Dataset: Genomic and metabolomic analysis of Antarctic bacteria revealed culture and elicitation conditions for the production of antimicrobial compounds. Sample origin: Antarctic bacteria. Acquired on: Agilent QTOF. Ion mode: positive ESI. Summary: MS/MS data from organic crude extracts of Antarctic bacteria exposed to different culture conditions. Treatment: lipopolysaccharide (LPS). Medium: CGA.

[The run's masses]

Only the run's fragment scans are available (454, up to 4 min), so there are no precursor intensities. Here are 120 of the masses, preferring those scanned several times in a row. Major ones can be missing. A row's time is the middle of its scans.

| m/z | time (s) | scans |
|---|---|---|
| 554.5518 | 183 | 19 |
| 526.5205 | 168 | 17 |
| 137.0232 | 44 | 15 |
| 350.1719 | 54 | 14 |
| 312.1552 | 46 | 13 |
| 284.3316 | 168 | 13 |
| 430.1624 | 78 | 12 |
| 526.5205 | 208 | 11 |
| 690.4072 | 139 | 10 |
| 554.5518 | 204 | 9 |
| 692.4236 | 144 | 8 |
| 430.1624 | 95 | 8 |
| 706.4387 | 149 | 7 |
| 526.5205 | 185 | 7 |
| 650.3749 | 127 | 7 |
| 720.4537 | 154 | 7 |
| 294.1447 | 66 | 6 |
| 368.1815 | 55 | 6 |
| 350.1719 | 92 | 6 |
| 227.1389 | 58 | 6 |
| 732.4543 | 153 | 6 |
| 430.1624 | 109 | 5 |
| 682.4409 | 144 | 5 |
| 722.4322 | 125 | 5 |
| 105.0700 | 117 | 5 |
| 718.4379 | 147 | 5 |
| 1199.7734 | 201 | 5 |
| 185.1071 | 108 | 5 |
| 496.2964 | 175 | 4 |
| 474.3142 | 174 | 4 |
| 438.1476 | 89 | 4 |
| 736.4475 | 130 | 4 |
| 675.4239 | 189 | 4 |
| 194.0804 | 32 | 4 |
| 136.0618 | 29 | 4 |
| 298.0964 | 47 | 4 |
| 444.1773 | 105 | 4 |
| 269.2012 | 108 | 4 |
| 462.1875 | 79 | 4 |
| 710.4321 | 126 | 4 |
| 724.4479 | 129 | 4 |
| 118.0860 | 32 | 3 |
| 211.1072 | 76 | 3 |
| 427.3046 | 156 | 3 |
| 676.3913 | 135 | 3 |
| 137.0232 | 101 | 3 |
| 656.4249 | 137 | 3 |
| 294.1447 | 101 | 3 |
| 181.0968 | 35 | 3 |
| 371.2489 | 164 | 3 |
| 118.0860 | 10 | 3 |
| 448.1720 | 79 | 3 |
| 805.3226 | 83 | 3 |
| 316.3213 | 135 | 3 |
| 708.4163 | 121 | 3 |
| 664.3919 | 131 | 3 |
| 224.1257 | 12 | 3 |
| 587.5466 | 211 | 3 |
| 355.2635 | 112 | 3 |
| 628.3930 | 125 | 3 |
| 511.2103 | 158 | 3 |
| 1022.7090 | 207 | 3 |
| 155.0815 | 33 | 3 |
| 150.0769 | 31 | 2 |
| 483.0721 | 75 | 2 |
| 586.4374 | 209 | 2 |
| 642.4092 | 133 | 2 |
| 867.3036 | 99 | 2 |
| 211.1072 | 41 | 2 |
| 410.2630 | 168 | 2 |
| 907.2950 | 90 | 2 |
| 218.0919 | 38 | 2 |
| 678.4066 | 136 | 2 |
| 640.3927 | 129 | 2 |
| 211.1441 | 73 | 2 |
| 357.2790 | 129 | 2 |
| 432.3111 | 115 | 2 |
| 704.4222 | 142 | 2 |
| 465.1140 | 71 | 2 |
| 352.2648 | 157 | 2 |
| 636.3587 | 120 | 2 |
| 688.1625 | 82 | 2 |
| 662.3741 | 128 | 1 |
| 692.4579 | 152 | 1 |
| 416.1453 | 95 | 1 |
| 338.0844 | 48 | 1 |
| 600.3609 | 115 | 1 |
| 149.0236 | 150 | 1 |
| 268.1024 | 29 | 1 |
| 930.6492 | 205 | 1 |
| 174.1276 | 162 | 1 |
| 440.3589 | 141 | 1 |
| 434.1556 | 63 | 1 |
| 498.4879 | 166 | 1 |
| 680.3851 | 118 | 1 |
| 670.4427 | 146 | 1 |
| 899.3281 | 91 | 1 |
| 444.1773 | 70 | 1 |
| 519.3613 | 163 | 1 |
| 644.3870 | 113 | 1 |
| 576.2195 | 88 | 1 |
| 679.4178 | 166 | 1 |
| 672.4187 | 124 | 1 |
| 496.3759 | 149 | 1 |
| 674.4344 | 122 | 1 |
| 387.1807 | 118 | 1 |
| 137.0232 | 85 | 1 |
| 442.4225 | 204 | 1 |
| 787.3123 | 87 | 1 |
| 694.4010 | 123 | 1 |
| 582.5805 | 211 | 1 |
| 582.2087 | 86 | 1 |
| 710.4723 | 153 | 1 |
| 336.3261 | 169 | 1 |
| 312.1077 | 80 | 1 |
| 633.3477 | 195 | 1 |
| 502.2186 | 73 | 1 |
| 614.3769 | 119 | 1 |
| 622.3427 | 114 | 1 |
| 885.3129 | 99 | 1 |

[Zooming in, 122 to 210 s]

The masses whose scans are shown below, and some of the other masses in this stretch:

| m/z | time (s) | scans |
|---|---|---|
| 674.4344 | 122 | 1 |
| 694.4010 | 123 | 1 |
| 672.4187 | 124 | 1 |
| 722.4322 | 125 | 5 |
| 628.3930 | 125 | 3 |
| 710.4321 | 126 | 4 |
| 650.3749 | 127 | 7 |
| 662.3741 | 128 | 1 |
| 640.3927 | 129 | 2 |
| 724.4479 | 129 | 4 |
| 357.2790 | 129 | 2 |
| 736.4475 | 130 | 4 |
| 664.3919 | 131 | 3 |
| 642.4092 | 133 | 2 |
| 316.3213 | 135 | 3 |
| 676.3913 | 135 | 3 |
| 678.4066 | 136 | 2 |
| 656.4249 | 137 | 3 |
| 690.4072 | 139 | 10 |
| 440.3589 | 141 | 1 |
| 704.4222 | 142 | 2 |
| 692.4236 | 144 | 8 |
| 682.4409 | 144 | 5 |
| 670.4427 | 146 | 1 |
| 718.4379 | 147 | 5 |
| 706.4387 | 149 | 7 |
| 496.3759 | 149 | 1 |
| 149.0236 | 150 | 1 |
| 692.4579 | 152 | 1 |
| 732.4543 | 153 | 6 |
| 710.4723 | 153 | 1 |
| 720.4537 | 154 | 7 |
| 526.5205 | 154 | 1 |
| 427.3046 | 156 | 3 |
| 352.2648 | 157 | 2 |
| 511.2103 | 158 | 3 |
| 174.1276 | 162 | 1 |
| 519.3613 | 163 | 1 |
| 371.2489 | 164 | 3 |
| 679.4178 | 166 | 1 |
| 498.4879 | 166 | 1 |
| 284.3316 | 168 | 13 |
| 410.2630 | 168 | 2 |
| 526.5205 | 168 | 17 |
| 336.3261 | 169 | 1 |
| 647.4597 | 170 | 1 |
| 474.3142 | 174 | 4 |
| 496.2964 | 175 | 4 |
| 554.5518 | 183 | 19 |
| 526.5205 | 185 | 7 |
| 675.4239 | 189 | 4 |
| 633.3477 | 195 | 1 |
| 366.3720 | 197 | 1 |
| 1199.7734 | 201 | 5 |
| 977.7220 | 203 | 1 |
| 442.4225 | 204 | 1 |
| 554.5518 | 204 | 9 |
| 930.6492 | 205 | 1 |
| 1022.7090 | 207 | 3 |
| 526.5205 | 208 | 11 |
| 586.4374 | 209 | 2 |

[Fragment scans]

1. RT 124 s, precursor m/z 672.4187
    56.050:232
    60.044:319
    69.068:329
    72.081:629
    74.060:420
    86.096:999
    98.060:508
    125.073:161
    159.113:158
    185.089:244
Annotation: Fragments with one fitting formula: 86.096 C5H12N+, 74.060 C3H8NO+, 72.081 C4H10N+, 69.068 C5H9+, 60.044 C2H6NO+, 56.050 C3H6N+. Possible markers: 86.096 (leucine or isoleucine immonium).

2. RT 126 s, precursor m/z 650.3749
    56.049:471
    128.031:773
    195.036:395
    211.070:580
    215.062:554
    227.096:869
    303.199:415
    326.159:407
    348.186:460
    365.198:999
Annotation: Best formula C39H45F2N7 as [M+H]+; not identified further.
Peak formulas, by exact mass: m/z 365.198 C26H25N2+; m/z 348.186 C22H23FN3+; m/z 303.199 C17H24FN4+; m/z 227.096 C14H12FN2+; m/z 211.070 C10H7N6+; m/z 128.031 C6H4F2N+; m/z 56.049 C3H6N+

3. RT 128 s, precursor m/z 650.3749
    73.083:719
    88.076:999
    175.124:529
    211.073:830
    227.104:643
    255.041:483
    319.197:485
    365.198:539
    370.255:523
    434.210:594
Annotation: Fragments with one fitting formula: 88.076 C4H10NO+.

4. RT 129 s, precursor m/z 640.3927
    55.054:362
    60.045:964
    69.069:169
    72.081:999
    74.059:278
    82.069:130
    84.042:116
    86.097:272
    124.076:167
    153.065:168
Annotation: Fragments with one fitting formula: 86.097 C5H12N+, 74.059 C3H8NO+, 72.081 C4H10N+, 69.069 C5H9+, 60.045 C2H6NO+, 55.054 C4H7+. Possible markers: 86.097 (leucine or isoleucine immonium).

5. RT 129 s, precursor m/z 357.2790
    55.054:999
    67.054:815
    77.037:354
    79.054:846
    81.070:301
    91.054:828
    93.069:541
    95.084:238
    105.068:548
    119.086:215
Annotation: Best ion formula, uncertain: C24H37O2+. (p = 0.56).
Peak formulas, by exact mass: m/z 119.086 C9H11+; m/z 105.068 C8H9+; m/z 95.084 C7H11+; m/z 93.069 C7H9+; m/z 91.054 C7H7+; m/z 81.070 C6H9+; m/z 79.054 C6H7+; m/z 77.037 C6H5+; m/z 67.054 C5H7+; m/z 55.054 C4H7+

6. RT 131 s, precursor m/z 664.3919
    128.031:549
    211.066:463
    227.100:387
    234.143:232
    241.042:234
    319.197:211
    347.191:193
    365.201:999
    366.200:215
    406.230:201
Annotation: Best ion formula, uncertain: C31H55N5NaO9+. This ion alone may not settle the call. (p = 0.75).
Peak formulas, by exact mass: m/z 128.031 C3H7NNaO3+

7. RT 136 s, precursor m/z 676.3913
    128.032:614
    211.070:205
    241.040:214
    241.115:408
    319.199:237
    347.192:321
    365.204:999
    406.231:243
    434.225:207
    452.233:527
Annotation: Best ion formula, uncertain: C32H55N5NaO9+. This ion alone may not settle the call. (p = 0.58).
Peak formulas, by exact mass: m/z 128.032 C3H7NNaO3+

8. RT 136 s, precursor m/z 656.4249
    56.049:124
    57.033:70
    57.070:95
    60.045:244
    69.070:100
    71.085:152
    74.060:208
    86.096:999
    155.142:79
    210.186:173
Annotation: The ion is C32H58N5O9+. (p = 0.94).
Peak formulas, by exact mass: m/z 210.186 C13H24NO+; m/z 155.142 C10H19O+; m/z 86.096 C5H12N+; m/z 74.060 C3H8NO+; m/z 71.085 C5H11+; m/z 69.070 C5H9+; m/z 60.045 C2H6NO+; m/z 57.070 C4H9+; m/z 57.033 C3H5O+; m/z 56.049 C3H6N+

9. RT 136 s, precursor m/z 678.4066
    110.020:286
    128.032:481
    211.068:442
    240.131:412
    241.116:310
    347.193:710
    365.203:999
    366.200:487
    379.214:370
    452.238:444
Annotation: Likely formula C32H57N5O9 ([M+Na]+, ion C32H57N5NaO9+). This ion alone may not settle the call. (p = 0.84).
Peak formulas, by exact mass: m/z 128.032 C3H7NNaO3+; m/z 110.020 C3H5NNaO2+

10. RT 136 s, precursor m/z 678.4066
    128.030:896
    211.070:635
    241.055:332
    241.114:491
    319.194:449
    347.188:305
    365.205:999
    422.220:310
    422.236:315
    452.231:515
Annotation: Likely formula C32H57N5O9 ([M+Na]+, ion C32H57N5NaO9+). This ion alone may not settle the call. (p = 0.83)

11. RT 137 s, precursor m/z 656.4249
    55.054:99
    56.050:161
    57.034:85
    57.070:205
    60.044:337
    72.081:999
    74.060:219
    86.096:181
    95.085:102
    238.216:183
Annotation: Elutes with scan 9, and together they fit one molecule, C32H57N5O9, as [M+Na]+ there and [M+H]+ here. So this ion is probably C32H58N5O9+.
Peak formulas, by exact mass: m/z 238.216 C15H28NO+; m/z 95.085 C7H11+; m/z 86.096 C5H12N+; m/z 74.060 C3H8NO+; m/z 72.081 C4H10N+; m/z 60.044 C2H6NO+; m/z 57.070 C4H9+; m/z 57.034 C3H5O+; m/z 56.050 C3H6N+; m/z 55.054 C4H7+

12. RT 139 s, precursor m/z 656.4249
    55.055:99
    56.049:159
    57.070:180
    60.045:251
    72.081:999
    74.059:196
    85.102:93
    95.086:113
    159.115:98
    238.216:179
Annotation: Elutes with scan 9, and the two masses fit one molecule, C32H57N5O9, as [M+Na]+ there and [M+H]+ here. The ion is then C32H58N5O9+.
Peak formulas, by exact mass: m/z 238.216 C15H28NO+; m/z 159.115 C12H15+; m/z 95.086 C7H11+; m/z 85.102 C6H13+; m/z 74.059 C3H8NO+; m/z 72.081 C4H10N+; m/z 60.045 C2H6NO+; m/z 57.070 C4H9+; m/z 56.049 C3H6N+; m/z 55.055 C4H7+

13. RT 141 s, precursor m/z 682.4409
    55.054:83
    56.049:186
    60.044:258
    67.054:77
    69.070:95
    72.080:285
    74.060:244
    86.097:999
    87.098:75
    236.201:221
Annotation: Best ion formula, uncertain: C34H60N5O9+. (p = 0.56).
Candidates for C34H59N5O9 [M+H]+, with the chance of each: CCCCCCC=CCCCC(=O)NC1C(=O)NC(CO)C(=O)NC(CO)C(=O)NC(C(C)CC)C(=O)NC(C(C)CC)C(=O)OC1C (in silico) (0.09); Stephensiolide H, CCCCCCCC=CCCCC(=O)NC1C(=O)NC(CO)C(=O)NC(CO)C(=O)NC(C(C)C)C(=O)NC(C(C)CC)C(=O)OC1C (0.03); not listed (0.88)
Peak formulas, by exact mass: m/z 236.201 C15H26NO+; m/z 86.097 C5H12N+; m/z 74.060 C3H8NO+; m/z 72.080 C4H10N+; m/z 69.070 C5H9+; m/z 67.054 C5H7+; m/z 60.044 C2H6NO+; m/z 56.049 C3H6N+; m/z 55.054 C4H7+

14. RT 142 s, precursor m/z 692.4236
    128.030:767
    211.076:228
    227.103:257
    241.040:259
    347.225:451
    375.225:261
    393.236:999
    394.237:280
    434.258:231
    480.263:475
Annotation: Likely formula C33H59N5O9 ([M+Na]+, ion C33H59N5NaO9+). This scan alone may not settle the call. (p = 0.86).
Candidates for C33H59N5O9 [M+Na]+, with the chance of each: Stephensiolide I, CCCCCCCCCCCC(=O)NC1C(=O)NC(CO)C(=O)NC(CO)C(=O)NC(C(C)C)C(=O)NC(C(C)CC)C(=O)OC1C (0.11); not listed (0.89)
Peak formulas, by exact mass: m/z 211.076 C14H11O2+

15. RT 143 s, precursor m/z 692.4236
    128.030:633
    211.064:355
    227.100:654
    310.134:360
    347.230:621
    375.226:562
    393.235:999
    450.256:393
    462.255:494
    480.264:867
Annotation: Likely formula C33H59N5O9 ([M+Na]+, ion C33H59N5NaO9+). This scan alone may not settle the call. (p = 0.86).
Candidates for C33H59N5O9 [M+Na]+, with the chance of each: Stephensiolide I, CCCCCCCCCCCC(=O)NC1C(=O)NC(CO)C(=O)NC(CO)C(=O)NC(C(C)C)C(=O)NC(C(C)CC)C(=O)OC1C (0.11); not listed (0.89)
Peak formulas, by exact mass: m/z 128.030 C3H7NNaO3+

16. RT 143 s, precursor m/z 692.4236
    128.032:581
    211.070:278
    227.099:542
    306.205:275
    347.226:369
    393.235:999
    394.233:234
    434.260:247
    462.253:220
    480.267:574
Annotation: Likely formula C33H59N5O9 ([M+Na]+, ion C33H59N5NaO9+). (p = 0.88).
Candidates for C33H59N5O9 [M+Na]+, with the chance of each: Stephensiolide I, CCCCCCCCCCCC(=O)NC1C(=O)NC(CO)C(=O)NC(CO)C(=O)NC(C(C)C)C(=O)NC(C(C)CC)C(=O)OC1C (0.12); not listed (0.88)

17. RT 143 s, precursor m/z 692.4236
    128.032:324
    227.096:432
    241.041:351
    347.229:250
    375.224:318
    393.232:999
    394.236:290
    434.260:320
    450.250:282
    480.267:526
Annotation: Likely formula C33H59N5O9 ([M+Na]+, ion C33H59N5NaO9+). This scan alone may not settle the call. (p = 0.86).
Candidates for C33H59N5O9 [M+Na]+, with the chance of each: Stephensiolide I, CCCCCCCCCCCC(=O)NC1C(=O)NC(CO)C(=O)NC(CO)C(=O)NC(C(C)C)C(=O)NC(C(C)CC)C(=O)OC1C (0.11); not listed (0.89)
Peak formulas, by exact mass: m/z 227.096 C5H15N4O6+; m/z 128.032 C3H7NNaO3+

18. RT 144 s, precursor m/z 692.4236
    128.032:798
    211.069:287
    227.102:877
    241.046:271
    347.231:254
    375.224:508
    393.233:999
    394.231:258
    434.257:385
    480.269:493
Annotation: Likely formula C33H59N5O9 ([M+Na]+, ion C33H59N5NaO9+). This scan alone may not settle the call. (p = 0.86).
Candidates for C33H59N5O9 [M+Na]+, with the chance of each: Stephensiolide I, CCCCCCCCCCCC(=O)NC1C(=O)NC(CO)C(=O)NC(CO)C(=O)NC(C(C)C)C(=O)NC(C(C)CC)C(=O)OC1C (0.11); not listed (0.89)
Peak formulas, by exact mass: m/z 128.032 C3H7NNaO3+

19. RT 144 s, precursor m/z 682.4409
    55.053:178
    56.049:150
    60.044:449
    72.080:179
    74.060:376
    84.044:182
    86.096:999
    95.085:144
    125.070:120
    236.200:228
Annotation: Best ion formula, uncertain: C34H60N5O9+. (p = 0.56).
Candidates for C34H59N5O9 [M+H]+, with the chance of each: CCCCCCC=CCCCC(=O)NC1C(=O)NC(CO)C(=O)NC(CO)C(=O)NC(C(C)CC)C(=O)NC(C(C)CC)C(=O)OC1C (in silico) (0.09); Stephensiolide H, CCCCCCCC=CCCCC(=O)NC1C(=O)NC(CO)C(=O)NC(CO)C(=O)NC(C(C)C)C(=O)NC(C(C)CC)C(=O)OC1C (0.03); not listed (0.88)
Peak formulas, by exact mass: m/z 236.200 C15H26NO+; m/z 125.070 C6H9N2O+; m/z 95.085 C7H11+; m/z 86.096 C5H12N+; m/z 84.044 C4H6NO+; m/z 74.060 C3H8NO+; m/z 72.080 C4H10N+; m/z 60.044 C2H6NO+; m/z 56.049 C3H6N+; m/z 55.053 C4H7+

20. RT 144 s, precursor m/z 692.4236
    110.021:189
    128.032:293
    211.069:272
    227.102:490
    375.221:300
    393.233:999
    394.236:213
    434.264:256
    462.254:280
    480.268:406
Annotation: Likely formula C33H59N5O9 ([M+Na]+, ion C33H59N5NaO9+). This scan alone may not settle the call. (p = 0.86).
Candidates for C33H59N5O9 [M+Na]+, with the chance of each: Stephensiolide I, CCCCCCCCCCCC(=O)NC1C(=O)NC(CO)C(=O)NC(CO)C(=O)NC(C(C)C)C(=O)NC(C(C)CC)C(=O)OC1C (0.11); not listed (0.89)
Peak formulas, by exact mass: m/z 128.032 C3H7NNaO3+; m/z 110.021 C3H5NNaO2+

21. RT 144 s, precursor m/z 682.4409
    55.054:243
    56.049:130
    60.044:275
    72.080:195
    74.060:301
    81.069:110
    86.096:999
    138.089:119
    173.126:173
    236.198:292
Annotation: Best ion formula, uncertain: C34H60N5O9+. (p = 0.56).
Candidates for C34H59N5O9 [M+H]+, with the chance of each: CCCCCCC=CCCCC(=O)NC1C(=O)NC(CO)C(=O)NC(CO)C(=O)NC(C(C)CC)C(=O)NC(C(C)CC)C(=O)OC1C (in silico) (0.09); Stephensiolide H, CCCCCCCC=CCCCC(=O)NC1C(=O)NC(CO)C(=O)NC(CO)C(=O)NC(C(C)C)C(=O)NC(C(C)CC)C(=O)OC1C (0.03); not listed (0.88)
Peak formulas, by exact mass: m/z 86.096 C5H12N+; m/z 81.069 C6H9+; m/z 74.060 C3H8NO+; m/z 72.080 C4H10N+; m/z 60.044 C2H6NO+; m/z 56.049 C3H6N+; m/z 55.054 C4H7+

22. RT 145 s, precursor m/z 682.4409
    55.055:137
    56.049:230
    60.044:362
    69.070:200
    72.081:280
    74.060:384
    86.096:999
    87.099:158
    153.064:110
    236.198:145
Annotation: Best ion formula, uncertain: C34H60N5O9+. (p = 0.56).
Candidates for C34H59N5O9 [M+H]+, with the chance of each: CCCCCCC=CCCCC(=O)NC1C(=O)NC(CO)C(=O)NC(CO)C(=O)NC(C(C)CC)C(=O)NC(C(C)CC)C(=O)OC1C (in silico) (0.09); Stephensiolide H, CCCCCCCC=CCCCC(=O)NC1C(=O)NC(CO)C(=O)NC(CO)C(=O)NC(C(C)C)C(=O)NC(C(C)CC)C(=O)OC1C (0.03); not listed (0.88)
Peak formulas, by exact mass: m/z 86.096 C5H12N+; m/z 74.060 C3H8NO+; m/z 72.081 C4H10N+; m/z 69.070 C5H9+; m/z 60.044 C2H6NO+; m/z 56.049 C3H6N+; m/z 55.055 C4H7+

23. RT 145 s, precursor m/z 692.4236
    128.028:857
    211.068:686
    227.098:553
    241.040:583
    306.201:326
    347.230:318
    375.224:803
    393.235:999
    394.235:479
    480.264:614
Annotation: Likely formula C33H59N5O9 ([M+Na]+, ion C33H59N5NaO9+). This scan alone may not settle the call. (p = 0.85).
Candidates for C33H59N5O9 [M+Na]+, with the chance of each: Stephensiolide I, CCCCCCCCCCCC(=O)NC1C(=O)NC(CO)C(=O)NC(CO)C(=O)NC(C(C)C)C(=O)NC(C(C)CC)C(=O)OC1C (0.11); not listed (0.89)

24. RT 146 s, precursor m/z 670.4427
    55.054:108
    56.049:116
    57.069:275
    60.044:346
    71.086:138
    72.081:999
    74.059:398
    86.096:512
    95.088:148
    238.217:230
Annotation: Comes out with scan 14, and the two masses fit one molecule, C33H59N5O9, as [M+Na]+ there and [M+H]+ here. [M+H]+ of C33H59N5O9; a weak lead is Stephensiolide I, CCCCCCCCCCCC(=O)NC1C(=O)NC(CO)C(=O)NC(CO)C(=O)NC(C(C)C)C(=O)NC(C(C)CC)C(=O)OC1C or something close to it. (p = 0.50). Class: Peptidomimetics.
Candidates for C33H59N5O9 [M+H]+, with the chance of each: Stephensiolide I, CCCCCCCCCCCC(=O)NC1C(=O)NC(CO)C(=O)NC(CO)C(=O)NC(C(C)C)C(=O)NC(C(C)CC)C(=O)OC1C (0.37); not listed (0.63)
Peak formulas, by exact mass: m/z 238.217 C15H28NO+; m/z 86.096 C5H12N+; m/z 74.059 C3H8NO+; m/z 72.081 C4H10N+; m/z 71.086 C5H11+; m/z 60.044 C2H6NO+; m/z 57.069 C4H9+; m/z 56.049 C3H6N+; m/z 55.054 C4H7+

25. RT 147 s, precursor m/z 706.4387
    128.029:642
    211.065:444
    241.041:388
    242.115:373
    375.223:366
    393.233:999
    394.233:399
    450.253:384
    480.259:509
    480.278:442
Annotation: Best ion formula, uncertain: C34H61N5NaO9+. This ion alone may not settle the call. (p = 0.71).
Peak formulas, by exact mass: m/z 211.065 C4H11N4O6+

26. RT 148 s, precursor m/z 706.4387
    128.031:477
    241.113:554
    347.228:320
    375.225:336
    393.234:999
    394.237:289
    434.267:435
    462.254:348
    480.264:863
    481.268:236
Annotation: Likely formula C34H61N5O9 ([M+Na]+, ion C34H61N5NaO9+). This ion alone may not settle the call. (p = 0.75).
Peak formulas, by exact mass: m/z 128.031 C3H7NNaO3+

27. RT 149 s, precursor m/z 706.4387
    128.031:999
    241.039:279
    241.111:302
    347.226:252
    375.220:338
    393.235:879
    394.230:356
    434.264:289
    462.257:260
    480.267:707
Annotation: Likely formula C34H61N5O9 ([M+Na]+, ion C34H61N5NaO9+). This ion alone may not settle the call. (p = 0.72).
Peak formulas, by exact mass: m/z 128.031 C3H7NNaO3+

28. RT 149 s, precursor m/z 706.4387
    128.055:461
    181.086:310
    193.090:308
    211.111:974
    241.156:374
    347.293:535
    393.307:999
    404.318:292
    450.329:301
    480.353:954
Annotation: Best ion formula, uncertain: C34H61N5NaO9+. This ion alone may not settle the call. (p = 0.59).
Peak formulas, by exact mass: m/z 181.086 C10H13O3+

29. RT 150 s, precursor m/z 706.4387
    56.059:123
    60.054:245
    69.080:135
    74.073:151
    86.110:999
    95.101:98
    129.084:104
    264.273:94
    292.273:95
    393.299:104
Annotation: Best ion formula, uncertain: C34H61N5NaO9+. This ion alone may not settle the call.

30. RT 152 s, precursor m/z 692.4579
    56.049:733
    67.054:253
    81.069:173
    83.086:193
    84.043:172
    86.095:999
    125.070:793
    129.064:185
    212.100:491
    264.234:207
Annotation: Fragments with one fitting formula: 86.095 C5H12N+, 83.086 C6H11+, 56.049 C3H6N+. Possible markers: 86.095 (leucine or isoleucine immonium).

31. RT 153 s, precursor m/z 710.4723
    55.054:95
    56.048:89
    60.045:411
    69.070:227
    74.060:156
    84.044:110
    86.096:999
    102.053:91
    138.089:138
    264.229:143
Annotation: Fragments with one fitting formula: 102.053 C4H8NO2+, 86.096 C5H12N+, 74.060 C3H8NO+, 69.070 C5H9+, 60.045 C2H6NO+, 56.048 C3H6N+, 55.054 C4H7+. Possible markers: 86.096 (leucine or isoleucine immonium).

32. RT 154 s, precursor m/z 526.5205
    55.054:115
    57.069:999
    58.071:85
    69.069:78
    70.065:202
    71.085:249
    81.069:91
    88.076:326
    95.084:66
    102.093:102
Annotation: The ion is C33H68NO3+. (p = 0.96).
Peak formulas, by exact mass: m/z 95.084 C7H11+; m/z 81.069 C6H9+; m/z 71.085 C5H11+; m/z 69.069 C5H9+; m/z 57.069 C4H9+; m/z 55.054 C4H7+

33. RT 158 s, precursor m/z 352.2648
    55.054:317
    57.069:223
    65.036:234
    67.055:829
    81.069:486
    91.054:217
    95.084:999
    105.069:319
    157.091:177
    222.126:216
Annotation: Ranked ion formulas (unconfirmed): C21H38NOS+, score 0.35. Fragments with one fitting formula: 67.055 C5H7+, 57.069 C4H9+, 55.054 C4H7+.

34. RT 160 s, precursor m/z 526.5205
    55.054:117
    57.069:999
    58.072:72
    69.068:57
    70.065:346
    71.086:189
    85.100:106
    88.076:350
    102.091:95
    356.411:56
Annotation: The ion is C33H68NO3+. (p = 0.96).
Peak formulas, by exact mass: m/z 85.100 C6H13+; m/z 71.086 C5H11+; m/z 57.069 C4H9+; m/z 55.054 C4H7+

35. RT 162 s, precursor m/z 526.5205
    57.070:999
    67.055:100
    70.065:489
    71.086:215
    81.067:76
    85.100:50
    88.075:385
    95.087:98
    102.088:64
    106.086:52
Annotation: The ion is C33H68NO3+. (p = 0.96).
Peak formulas, by exact mass: m/z 95.087 C7H11+; m/z 85.100 C6H13+; m/z 71.086 C5H11+; m/z 67.055 C5H7+; m/z 57.070 C4H9+

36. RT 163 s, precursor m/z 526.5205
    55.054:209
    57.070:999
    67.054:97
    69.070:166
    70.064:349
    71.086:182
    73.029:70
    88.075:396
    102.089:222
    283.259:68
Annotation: The ion is C33H68NO3+. (p = 0.96).
Peak formulas, by exact mass: m/z 283.259 C18H35O2+; m/z 73.029 C3H5O2+; m/z 71.086 C5H11+; m/z 69.070 C5H9+; m/z 67.054 C5H7+; m/z 57.070 C4H9+; m/z 55.054 C4H7+

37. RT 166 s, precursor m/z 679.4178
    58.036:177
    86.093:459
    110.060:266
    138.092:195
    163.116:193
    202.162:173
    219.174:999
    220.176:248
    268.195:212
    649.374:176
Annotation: The ion is C39H60NaO8+. This ion alone may not settle the call. Some main peaks are unassigned, so the spectrum may be mixed.

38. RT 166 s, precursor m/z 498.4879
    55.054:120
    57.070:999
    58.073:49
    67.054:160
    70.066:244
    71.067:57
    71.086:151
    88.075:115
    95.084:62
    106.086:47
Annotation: The ion is C31H64NO3+. (p = 0.93).
Peak formulas, by exact mass: m/z 95.084 C7H11+; m/z 71.086 C5H11+; m/z 67.054 C5H7+; m/z 57.070 C4H9+; m/z 55.054 C4H7+

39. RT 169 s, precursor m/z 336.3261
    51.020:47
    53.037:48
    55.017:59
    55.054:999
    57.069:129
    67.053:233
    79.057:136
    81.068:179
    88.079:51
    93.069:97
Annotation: The ion is C22H42NO+. (p = 0.94).
Peak formulas, by exact mass: m/z 93.069 C7H9+; m/z 81.068 C6H9+; m/z 67.053 C5H7+; m/z 57.069 C4H9+; m/z 55.054 C4H7+; m/z 55.017 C3H3O+

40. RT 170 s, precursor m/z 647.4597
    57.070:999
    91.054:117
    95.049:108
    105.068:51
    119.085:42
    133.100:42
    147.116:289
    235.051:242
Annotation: Tentatively Irgafos 168, CC(C)(C)c1ccc(OP(Oc2ccc(C(C)(C)C)cc2C(C)(C)C)Oc2ccc(C(C)(C)C)cc2C(C)(C)C)c(C(C)(C)C)c1 (C42H63O3P, [M+H]+). (p = 0.54). Class: Benzene and substituted derivatives.
Candidates for C42H63O3P [M+H]+, with the chance of each: Irgafos 168, CC(C)(C)c1ccc(OP(Oc2ccc(C(C)(C)C)cc2C(C)(C)C)Oc2ccc(C(C)(C)C)cc2C(C)(C)C)c(C(C)(C)C)c1 (0.54); not listed (0.46)
Peak formulas, by exact mass: m/z 235.051 C12H12O3P+; m/z 147.116 C11H15+; m/z 133.100 C10H13+; m/z 119.085 C9H11+; m/z 105.068 C8H9+; m/z 91.054 C7H7+; m/z 57.070 C4H9+

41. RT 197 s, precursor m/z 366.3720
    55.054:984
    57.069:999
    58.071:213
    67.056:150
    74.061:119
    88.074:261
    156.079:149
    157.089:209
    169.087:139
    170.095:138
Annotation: Ranked ion formulas (unconfirmed): C24H48NO+, score 0.72. Top candidate: [M+H]+ of C24H47NO. Assuming C24H48NO+: assigned ions: 74.061 C3H8NO+, 57.069 C4H9+, 55.054 C4H7+.

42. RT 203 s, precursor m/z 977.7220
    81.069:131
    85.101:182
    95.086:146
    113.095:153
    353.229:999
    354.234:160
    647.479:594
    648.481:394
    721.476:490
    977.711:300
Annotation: Fragments with one fitting formula: 95.086 C7H11+, 85.101 C6H13+.

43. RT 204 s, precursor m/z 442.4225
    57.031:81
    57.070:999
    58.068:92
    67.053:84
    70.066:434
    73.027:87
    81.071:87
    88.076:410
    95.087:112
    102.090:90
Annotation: Ranked ion formulas (unconfirmed): C27H56NO3+, score 0.76. Top candidate: [M+H]+ of C27H55NO3. Assuming C27H56NO3+: peaks explained: 102.090 C5H12NO+, 88.076 C4H10NO+, 73.027 C3H5O2+, 70.066 C4H8N+, 67.053 C5H7+, 57.070 C4H9+.

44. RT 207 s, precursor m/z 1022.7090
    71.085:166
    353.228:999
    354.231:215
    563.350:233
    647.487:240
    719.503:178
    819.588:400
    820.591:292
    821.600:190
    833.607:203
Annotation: Fragments with one fitting formula: 71.085 C5H11+.

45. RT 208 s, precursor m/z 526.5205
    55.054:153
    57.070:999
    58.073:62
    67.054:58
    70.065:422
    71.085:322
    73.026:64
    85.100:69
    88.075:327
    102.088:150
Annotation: The ion is C33H68NO3+. (p = 0.96).
Peak formulas, by exact mass: m/z 85.100 C6H13+; m/z 71.085 C5H11+; m/z 67.054 C5H7+; m/z 57.070 C4H9+; m/z 55.054 C4H7+

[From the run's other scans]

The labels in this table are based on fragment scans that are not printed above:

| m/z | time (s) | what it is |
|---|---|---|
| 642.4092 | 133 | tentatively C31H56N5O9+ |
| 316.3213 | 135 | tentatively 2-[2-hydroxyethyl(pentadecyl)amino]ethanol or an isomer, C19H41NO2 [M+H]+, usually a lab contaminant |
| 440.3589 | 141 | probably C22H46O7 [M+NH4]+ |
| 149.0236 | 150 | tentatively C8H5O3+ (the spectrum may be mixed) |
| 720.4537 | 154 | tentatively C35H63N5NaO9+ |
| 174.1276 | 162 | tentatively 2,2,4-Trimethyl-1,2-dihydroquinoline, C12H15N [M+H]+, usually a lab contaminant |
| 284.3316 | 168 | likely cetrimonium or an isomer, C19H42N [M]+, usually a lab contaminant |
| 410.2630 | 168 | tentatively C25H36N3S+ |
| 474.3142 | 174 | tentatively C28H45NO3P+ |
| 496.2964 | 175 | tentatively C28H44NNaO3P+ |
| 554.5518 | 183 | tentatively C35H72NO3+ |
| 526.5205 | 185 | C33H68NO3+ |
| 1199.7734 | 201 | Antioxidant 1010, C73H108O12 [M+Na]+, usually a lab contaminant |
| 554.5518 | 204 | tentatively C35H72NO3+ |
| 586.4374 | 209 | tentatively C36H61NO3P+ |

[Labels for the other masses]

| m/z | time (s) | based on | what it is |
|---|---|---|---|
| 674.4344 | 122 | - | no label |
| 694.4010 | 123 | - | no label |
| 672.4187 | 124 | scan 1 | no label |
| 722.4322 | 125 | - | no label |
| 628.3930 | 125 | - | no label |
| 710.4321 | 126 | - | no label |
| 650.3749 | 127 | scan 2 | probably C39H45F2N7 [M+H]+ |
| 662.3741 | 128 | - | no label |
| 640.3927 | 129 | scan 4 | no label |
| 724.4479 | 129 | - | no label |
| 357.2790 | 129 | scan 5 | tentatively C24H37O2+ |
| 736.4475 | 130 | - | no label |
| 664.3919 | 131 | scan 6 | tentatively C31H55N5NaO9+ |
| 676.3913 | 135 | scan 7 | tentatively C32H55N5NaO9+ |
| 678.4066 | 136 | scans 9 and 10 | probably C32H57N5O9 [M+Na]+ |
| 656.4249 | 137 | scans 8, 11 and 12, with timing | probably [M+H]+ of the molecule that gives 678.4066 (C32H57N5O9) |
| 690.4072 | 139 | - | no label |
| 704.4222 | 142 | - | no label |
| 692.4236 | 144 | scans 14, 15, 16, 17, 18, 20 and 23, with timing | probably [M+Na]+ of the molecule that gives 670.4427 (tentatively Stephensiolide I or an isomer) |
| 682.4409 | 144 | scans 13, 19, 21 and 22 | tentatively C34H60N5O9+ |
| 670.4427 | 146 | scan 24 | tentatively Stephensiolide I or an isomer, C33H59N5O9 [M+H]+ |
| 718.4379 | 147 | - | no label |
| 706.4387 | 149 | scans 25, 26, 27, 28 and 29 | probably C34H61N5O9 [M+Na]+ |
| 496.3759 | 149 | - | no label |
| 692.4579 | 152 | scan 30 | no label |
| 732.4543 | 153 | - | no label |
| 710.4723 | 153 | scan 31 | no label |
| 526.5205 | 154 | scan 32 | C33H68NO3+ |
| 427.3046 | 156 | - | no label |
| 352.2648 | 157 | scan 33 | no label |
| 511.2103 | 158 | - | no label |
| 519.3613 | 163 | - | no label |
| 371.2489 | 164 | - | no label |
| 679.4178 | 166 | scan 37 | probably C39H60NaO8+ (the spectrum may be mixed) |
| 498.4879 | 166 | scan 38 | C31H64NO3+ |
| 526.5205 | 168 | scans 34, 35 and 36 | C33H68NO3+ |
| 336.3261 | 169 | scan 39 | C22H42NO+ |
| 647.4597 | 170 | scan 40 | tentatively Irgafos 168, C42H63O3P [M+H]+, usually a lab contaminant |
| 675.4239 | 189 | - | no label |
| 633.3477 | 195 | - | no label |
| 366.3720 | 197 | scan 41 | no label |
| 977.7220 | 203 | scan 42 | no label |
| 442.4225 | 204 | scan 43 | no label |
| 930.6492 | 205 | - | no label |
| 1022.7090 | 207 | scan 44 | no label |
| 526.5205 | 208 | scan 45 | C33H68NO3+ |

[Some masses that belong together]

- At 136 s, 2 masses probably come from one molecule, C32H57N5O9: 678.4066 [M+Na]+ and 656.4249 [M+H]+.
- At 146 s, 2 masses probably come from one molecule, tentatively Stephensiolide I or an isomer (C33H59N5O9): 670.4427 [M+H]+ and 692.4236 [M+Na]+.